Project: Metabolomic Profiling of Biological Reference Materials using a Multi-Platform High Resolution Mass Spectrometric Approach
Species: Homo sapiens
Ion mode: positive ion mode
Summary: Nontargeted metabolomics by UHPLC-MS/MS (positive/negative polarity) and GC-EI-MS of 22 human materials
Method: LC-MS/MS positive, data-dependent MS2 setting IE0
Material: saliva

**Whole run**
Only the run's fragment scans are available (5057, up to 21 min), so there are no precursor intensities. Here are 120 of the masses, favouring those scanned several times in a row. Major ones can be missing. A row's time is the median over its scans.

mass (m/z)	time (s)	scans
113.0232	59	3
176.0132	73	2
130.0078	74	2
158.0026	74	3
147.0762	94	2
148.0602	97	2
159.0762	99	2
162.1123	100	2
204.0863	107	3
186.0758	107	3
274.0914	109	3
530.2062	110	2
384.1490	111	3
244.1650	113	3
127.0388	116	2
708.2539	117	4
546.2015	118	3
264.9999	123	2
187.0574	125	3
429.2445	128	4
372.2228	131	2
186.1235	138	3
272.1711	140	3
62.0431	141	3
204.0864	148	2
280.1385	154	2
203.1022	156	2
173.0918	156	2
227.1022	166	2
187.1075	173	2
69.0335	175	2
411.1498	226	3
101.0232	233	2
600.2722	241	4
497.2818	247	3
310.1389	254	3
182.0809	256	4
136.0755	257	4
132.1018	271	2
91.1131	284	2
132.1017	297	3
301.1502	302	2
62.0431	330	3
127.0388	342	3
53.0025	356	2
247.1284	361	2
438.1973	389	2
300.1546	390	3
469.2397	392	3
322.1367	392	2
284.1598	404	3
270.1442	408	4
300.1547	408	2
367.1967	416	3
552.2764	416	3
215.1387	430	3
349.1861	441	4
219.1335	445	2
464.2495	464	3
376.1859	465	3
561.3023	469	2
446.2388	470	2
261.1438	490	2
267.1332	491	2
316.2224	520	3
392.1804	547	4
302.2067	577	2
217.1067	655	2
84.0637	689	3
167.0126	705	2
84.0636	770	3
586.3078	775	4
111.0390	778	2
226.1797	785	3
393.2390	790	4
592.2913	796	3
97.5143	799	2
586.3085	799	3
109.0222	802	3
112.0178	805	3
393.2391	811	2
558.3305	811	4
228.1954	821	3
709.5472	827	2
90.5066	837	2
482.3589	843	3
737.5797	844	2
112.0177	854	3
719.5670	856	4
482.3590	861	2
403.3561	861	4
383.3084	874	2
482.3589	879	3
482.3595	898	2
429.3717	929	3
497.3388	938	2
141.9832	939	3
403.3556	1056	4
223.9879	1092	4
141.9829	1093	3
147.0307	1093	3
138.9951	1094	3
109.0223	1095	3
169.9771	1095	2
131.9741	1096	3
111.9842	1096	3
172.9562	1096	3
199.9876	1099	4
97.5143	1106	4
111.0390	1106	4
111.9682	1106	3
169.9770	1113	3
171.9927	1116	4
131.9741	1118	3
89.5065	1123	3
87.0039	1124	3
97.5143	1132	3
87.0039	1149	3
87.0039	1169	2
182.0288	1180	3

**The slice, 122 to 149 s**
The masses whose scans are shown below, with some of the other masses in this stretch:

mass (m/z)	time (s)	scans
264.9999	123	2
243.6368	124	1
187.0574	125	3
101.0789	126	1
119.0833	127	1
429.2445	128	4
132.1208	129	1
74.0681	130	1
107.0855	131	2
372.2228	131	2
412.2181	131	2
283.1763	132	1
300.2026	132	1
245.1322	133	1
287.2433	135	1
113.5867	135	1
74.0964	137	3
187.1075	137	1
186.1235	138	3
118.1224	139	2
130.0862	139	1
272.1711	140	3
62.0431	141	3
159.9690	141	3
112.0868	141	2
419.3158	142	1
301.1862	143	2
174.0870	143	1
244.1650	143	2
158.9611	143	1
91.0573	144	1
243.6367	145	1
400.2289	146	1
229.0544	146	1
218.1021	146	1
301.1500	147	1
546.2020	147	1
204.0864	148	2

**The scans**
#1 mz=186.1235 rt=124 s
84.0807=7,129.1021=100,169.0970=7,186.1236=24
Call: Ion formula C8H16N3O2+; adduct and structure open. Estimated probability 0.99. Class: Carboxylic acids and derivatives.
Annotated peaks: m/z 84.0807 C5H10N+; m/z 129.1021 C6H13N2O+ (loss of C2H3NO); m/z 169.0970 C8H13N2O2+ (loss of NH3); m/z 186.1236 C8H16N3O2+ (precursor)

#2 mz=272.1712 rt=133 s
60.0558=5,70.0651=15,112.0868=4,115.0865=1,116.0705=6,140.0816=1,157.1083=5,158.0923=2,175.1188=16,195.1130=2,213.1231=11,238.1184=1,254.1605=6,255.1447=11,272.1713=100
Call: [M+H]+ of C11H21N5O3; a weak lead is Prolylarginine, N=C(N)NCCCC(NC(=O)C1CCCN1)C(=O)O or something close to it. Estimated probability 0.51. Class: Carboxylic acids and derivatives.
Annotated peaks: m/z 70.0651 C4H8N+; m/z 112.0868 C5H10N3+; m/z 115.0865 C5H11N2O+; m/z 116.0705 C5H10NO2+; m/z 140.0816 C6H10N3O+; m/z 157.1083 C6H13N4O+; m/z 158.0923 C6H12N3O2+; m/z 175.1188 C6H15N4O2+ (loss of C5H7NO); m/z 195.1130 C10H15N2O2+ (loss of CH7N3O); m/z 213.1231 C10H17N2O3+ (loss of CH5N3); m/z 254.1605 C11H20N5O2+ (loss of H2O); m/z 255.1447 C11H19N4O3+ (loss of NH3); m/z 272.1713 C11H22N5O3+ (precursor)

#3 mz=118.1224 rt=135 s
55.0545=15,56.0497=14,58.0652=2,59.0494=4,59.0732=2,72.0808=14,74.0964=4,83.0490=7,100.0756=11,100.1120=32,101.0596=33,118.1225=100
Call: Ion formula C6H16NO+; adduct and structure open. Estimated probability 1.00. Class: Organonitrogen compounds.
Annotated peaks: m/z 55.0545 C4H7+; m/z 56.0497 C3H6N+; m/z 58.0652 C3H8N+ (loss of C3H8O); m/z 59.0494 C3H7O+ (loss of C3H9N); m/z 72.0808 C4H10N+ (loss of C2H6O); m/z 74.0964 C4H12N+ (loss of C2H4O); m/z 100.1120 C6H14N+ (loss of H2O); m/z 118.1225 C6H16NO+ (precursor)

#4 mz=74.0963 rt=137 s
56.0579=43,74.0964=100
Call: Ion formula C4H12N+; adduct and structure open. May be an in-source fragment.

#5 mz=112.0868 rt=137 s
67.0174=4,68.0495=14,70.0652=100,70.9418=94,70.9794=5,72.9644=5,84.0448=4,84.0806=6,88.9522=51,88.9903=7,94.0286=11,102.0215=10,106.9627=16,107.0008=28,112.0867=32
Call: C5H10N3+; most likely C5H9N3 as [M+H]+. No structure assigned.

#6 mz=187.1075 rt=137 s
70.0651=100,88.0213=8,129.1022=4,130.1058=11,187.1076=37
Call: C8H15N2O3+; most likely C8H14N2O3 as [M+H]+. No structure assigned. Estimated probability 0.95. Class: Carboxylic acids and derivatives.
Annotated peaks: m/z 70.0651 C4H8N+; m/z 129.1022 C6H13N2O+ (loss of C2H2O2); m/z 187.1076 C8H15N2O3+ (precursor)
Ranked candidates for C8H14N2O3 [M+H]+: H-pro-ala-oh, CC(NC(=O)C1CCCN1)C(=O)O, p=0.41; none of these, p=0.59

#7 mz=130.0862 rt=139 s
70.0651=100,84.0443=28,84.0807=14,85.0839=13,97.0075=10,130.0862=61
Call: Ion formula C6H12NO2+; adduct and structure open. May be an in-source fragment. Estimated probability 1.00.
Annotated peaks: m/z 70.0651 C4H8N+ (loss of C2H4O2); m/z 84.0443 C4H6NO+ (loss of C2H6O); m/z 84.0807 C5H10N+ (loss of CH2O2); m/z 130.0862 C6H12NO2+ (precursor)

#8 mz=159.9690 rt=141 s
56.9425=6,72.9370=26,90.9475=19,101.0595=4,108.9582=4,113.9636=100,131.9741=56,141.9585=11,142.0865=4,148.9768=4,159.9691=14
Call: Likely inorganic or metal-containing ion. Estimated probability 0.80.

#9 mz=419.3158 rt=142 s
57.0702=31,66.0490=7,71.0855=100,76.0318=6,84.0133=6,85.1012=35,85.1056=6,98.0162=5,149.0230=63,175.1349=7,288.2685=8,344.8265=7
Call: C26H43O4+; most likely C26H42O4 as [M+H]+. No structure assigned. Estimated probability 0.95. Class: Benzene and substituted derivatives.
Annotated peaks: m/z 57.0702 C4H9+; m/z 71.0855 C5H11+; m/z 85.1012 C6H13+; m/z 149.0230 C8H5O3+

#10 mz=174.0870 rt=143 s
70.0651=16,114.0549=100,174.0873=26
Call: [M+H]+ of C6H11N3O3; best candidate, uncertain: 2-oxoarginine, N=C(N)NCCCC(=O)C(=O)O. Estimated probability 0.69. Class: Carboxylic acids and derivatives.
Annotated peaks: m/z 70.0651 C4H8N+; m/z 114.0549 C5H8NO2+ (loss of CH4N2O); m/z 174.0873 C6H12N3O3+ (precursor)
Ranked candidates for C6H11N3O3 [M+H]+: 2-oxoarginine, N=C(N)NCCCC(=O)C(=O)O, p=0.69; none of these, p=0.31

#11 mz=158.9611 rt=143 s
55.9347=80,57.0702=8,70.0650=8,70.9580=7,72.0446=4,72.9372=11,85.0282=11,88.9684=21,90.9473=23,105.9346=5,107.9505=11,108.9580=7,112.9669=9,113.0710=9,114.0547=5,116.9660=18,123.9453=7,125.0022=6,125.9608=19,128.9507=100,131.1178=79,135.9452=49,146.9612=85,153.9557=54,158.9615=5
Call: Likely inorganic or metal-containing ion. Estimated probability 0.80.

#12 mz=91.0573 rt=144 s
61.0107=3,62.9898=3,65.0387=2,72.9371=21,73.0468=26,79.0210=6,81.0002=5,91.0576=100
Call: Losses from the precursor: H2O to 73.0468.

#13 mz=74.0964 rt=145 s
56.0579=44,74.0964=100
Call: Ion formula C4H12N+; adduct and structure open. May be an in-source fragment.

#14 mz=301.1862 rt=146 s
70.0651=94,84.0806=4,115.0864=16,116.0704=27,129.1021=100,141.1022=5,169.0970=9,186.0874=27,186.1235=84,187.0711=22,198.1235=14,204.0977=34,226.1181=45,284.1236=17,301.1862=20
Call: [M+H]+ of C13H24N4O4; a weak lead is Gly-Lys-Pro, NCCCCC(NC(=O)CN)C(=O)N1CCCC1C(=O)O or something close to it. Estimated probability 0.57.
Annotated peaks: m/z 70.0651 C4H8N+; m/z 84.0806 C5H10N+; m/z 115.0864 C5H11N2O+; m/z 116.0704 C5H10NO2+; m/z 129.1021 C6H13N2O+; m/z 141.1022 C7H13N2O+; m/z 169.0970 C8H13N2O2+; m/z 186.0874 C7H12N3O3+; m/z 186.1235 C8H16N3O2+; m/z 187.0711 C7H11N2O4+; m/z 198.1235 C9H16N3O2+; m/z 204.0977 C7H14N3O4+ (loss of C6H11N); m/z 226.1181 C10H16N3O3+ (loss of C3H9NO); m/z 301.1862 C13H25N4O4+ (precursor)

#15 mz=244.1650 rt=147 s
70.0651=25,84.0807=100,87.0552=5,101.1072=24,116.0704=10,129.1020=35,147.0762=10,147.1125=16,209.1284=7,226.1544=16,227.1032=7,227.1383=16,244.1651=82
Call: Formula C11H21N3O3, ion [M+H]+. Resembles Lysylproline (NCCCCC(N)C(=O)N1CCCC1C(=O)O) but not peak for peak; possibly an isomer.
Annotated peaks: m/z 70.0651 C4H8N+; m/z 84.0807 C5H10N+; m/z 87.0552 C3H7N2O+; m/z 101.1072 C5H13N2+; m/z 116.0704 C5H10NO2+; m/z 129.1020 C6H13N2O+; m/z 147.1125 C6H15N2O2+ (loss of C5H7NO); m/z 209.1284 C11H17N2O2+ (loss of H2O + NH3); m/z 226.1544 C11H20N3O2+ (loss of H2O); m/z 227.1383 C11H19N2O3+ (loss of NH3); m/z 244.1651 C11H22N3O3+ (precursor)

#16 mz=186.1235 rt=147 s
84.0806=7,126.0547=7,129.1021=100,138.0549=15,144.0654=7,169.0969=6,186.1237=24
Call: Ion formula C8H16N3O2+; adduct and structure open. Estimated probability 0.99. Class: Carboxylic acids and derivatives.
Annotated peaks: m/z 84.0806 C5H10N+; m/z 126.0547 C6H8NO2+ (loss of C2H8N2); m/z 129.1021 C6H13N2O+ (loss of C2H3NO); m/z 169.0969 C8H13N2O2+ (loss of NH3); m/z 186.1237 C8H16N3O2+ (precursor)

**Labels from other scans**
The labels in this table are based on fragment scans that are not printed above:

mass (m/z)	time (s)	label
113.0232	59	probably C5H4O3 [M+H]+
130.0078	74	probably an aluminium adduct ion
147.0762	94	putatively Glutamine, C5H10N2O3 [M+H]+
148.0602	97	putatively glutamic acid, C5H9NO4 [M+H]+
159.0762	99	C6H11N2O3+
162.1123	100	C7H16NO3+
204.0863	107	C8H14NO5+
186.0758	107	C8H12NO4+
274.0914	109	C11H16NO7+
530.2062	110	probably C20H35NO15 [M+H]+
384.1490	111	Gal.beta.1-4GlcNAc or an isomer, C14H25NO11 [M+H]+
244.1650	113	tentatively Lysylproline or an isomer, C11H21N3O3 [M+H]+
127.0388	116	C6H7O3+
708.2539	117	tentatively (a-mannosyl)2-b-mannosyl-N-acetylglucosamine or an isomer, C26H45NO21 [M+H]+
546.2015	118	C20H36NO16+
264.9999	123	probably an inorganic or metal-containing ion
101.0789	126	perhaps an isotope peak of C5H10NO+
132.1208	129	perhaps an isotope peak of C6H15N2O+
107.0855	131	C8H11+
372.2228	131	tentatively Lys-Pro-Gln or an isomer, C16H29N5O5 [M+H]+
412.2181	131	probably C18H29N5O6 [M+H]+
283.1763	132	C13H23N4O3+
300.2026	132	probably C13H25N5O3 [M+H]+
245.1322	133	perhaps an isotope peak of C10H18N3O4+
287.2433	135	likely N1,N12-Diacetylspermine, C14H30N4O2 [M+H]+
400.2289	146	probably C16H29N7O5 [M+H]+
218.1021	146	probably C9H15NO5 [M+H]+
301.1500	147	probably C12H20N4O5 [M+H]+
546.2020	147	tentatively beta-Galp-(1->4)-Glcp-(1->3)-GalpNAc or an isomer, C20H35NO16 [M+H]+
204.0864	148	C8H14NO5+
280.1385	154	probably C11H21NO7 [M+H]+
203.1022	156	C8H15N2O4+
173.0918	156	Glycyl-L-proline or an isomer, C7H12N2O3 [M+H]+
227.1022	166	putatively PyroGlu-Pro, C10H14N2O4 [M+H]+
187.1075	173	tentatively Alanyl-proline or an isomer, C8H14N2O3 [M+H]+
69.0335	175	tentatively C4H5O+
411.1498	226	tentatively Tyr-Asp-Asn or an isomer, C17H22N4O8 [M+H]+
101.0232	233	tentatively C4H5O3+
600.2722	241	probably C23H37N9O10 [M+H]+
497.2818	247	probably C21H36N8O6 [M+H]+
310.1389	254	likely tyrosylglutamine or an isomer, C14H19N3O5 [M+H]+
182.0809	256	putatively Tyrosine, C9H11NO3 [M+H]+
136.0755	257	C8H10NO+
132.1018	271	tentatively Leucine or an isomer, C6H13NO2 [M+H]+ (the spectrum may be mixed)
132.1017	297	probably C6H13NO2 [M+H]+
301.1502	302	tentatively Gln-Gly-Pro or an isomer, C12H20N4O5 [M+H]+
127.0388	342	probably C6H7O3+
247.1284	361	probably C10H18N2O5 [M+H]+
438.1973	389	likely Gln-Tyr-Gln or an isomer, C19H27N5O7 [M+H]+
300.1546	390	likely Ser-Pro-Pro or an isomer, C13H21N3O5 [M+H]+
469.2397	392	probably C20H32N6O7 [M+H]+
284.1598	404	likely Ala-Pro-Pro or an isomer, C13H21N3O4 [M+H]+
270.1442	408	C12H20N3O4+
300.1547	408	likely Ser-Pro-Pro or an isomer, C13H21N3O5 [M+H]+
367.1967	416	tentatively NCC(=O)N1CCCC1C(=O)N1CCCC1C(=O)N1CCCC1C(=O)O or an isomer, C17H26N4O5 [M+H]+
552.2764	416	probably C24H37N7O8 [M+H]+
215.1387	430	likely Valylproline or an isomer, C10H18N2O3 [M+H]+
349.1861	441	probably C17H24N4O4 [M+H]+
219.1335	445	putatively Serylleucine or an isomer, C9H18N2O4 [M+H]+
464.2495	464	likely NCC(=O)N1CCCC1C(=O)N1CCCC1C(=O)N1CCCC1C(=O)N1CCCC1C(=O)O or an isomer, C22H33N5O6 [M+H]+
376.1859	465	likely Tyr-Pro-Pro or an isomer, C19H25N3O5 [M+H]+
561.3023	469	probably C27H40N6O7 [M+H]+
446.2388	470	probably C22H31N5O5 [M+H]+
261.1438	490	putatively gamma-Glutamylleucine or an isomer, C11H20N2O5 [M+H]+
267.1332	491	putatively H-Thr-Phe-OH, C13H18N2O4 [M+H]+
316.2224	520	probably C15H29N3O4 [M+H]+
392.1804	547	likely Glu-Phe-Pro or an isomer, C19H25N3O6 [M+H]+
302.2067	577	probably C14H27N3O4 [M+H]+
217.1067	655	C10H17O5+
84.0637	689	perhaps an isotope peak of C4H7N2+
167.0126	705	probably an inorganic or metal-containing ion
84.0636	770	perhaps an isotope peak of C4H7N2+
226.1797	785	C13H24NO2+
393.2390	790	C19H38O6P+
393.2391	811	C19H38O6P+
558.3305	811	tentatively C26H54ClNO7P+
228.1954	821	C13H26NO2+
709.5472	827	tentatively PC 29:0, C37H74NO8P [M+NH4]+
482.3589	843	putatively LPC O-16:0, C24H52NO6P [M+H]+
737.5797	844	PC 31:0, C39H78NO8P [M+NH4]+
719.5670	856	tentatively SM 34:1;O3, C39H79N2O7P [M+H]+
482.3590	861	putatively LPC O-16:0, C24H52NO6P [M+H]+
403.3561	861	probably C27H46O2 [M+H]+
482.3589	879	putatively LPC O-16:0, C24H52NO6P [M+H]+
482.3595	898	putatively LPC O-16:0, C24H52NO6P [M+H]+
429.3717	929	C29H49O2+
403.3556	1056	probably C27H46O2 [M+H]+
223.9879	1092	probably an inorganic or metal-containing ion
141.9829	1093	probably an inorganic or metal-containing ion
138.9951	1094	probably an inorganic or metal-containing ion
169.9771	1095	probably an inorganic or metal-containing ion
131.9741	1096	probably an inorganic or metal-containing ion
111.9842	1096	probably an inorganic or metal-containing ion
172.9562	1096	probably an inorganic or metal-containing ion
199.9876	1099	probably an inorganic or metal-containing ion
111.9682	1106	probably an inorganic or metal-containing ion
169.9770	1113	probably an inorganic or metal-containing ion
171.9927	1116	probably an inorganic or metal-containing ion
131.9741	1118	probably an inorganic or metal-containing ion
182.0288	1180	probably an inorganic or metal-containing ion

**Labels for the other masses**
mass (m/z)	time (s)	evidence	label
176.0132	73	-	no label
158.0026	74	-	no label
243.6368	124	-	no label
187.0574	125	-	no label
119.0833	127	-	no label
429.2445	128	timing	probably [M+NH4]+ of the molecule that gives 412.2181 (C18H29N5O6)
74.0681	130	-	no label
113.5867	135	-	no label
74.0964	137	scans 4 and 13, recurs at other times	probably C4H12N+ (perhaps background, or a peak's tail)
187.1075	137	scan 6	probably C8H14N2O3 [M+H]+
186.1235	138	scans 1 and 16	C8H16N3O2+
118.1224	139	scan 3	C6H16NO+
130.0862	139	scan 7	C6H12NO2+
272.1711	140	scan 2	tentatively Prolylarginine or an isomer, C11H21N5O3 [M+H]+
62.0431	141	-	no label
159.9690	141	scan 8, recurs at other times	probably an inorganic or metal-containing ion (perhaps background, or a peak's tail)
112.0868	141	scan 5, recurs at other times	probably C5H9N3 [M+H]+ (perhaps background, or a peak's tail)
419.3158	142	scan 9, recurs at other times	probably C26H42O4 [M+H]+ (perhaps background, or a peak's tail)
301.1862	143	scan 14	tentatively Gly-Lys-Pro or an isomer, C13H24N4O4 [M+H]+
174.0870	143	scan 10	tentatively 2-oxoarginine, C6H11N3O3 [M+H]+
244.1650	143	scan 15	tentatively Lysylproline or an isomer, C11H21N3O3 [M+H]+
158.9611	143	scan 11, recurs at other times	probably an inorganic or metal-containing ion (perhaps background, or a peak's tail)
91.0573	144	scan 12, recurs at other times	no label (perhaps background, or a peak's tail)
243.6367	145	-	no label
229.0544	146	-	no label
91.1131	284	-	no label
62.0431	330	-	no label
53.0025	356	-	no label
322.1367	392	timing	probably [M+Na]+ of the molecule that gives 300.1546 (likely Ser-Pro-Pro or an isomer)
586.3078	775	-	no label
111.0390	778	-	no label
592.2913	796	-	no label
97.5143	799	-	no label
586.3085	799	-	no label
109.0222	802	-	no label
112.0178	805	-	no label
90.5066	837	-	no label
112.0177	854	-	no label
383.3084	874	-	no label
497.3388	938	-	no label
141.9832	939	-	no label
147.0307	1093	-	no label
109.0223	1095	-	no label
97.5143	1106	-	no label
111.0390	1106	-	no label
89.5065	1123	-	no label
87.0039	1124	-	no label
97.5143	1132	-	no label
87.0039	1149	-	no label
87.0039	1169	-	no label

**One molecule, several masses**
- At 131 s, 2 masses probably come from one molecule, C18H29N5O6: 412.2181 [M+H]+ and 429.2445 [M+NH4]+.
- At 390 s, 2 masses probably come from one molecule, likely Ser-Pro-Pro or an isomer (C13H21N3O5): 300.1546 [M+H]+ and 322.1367 [M+Na]+.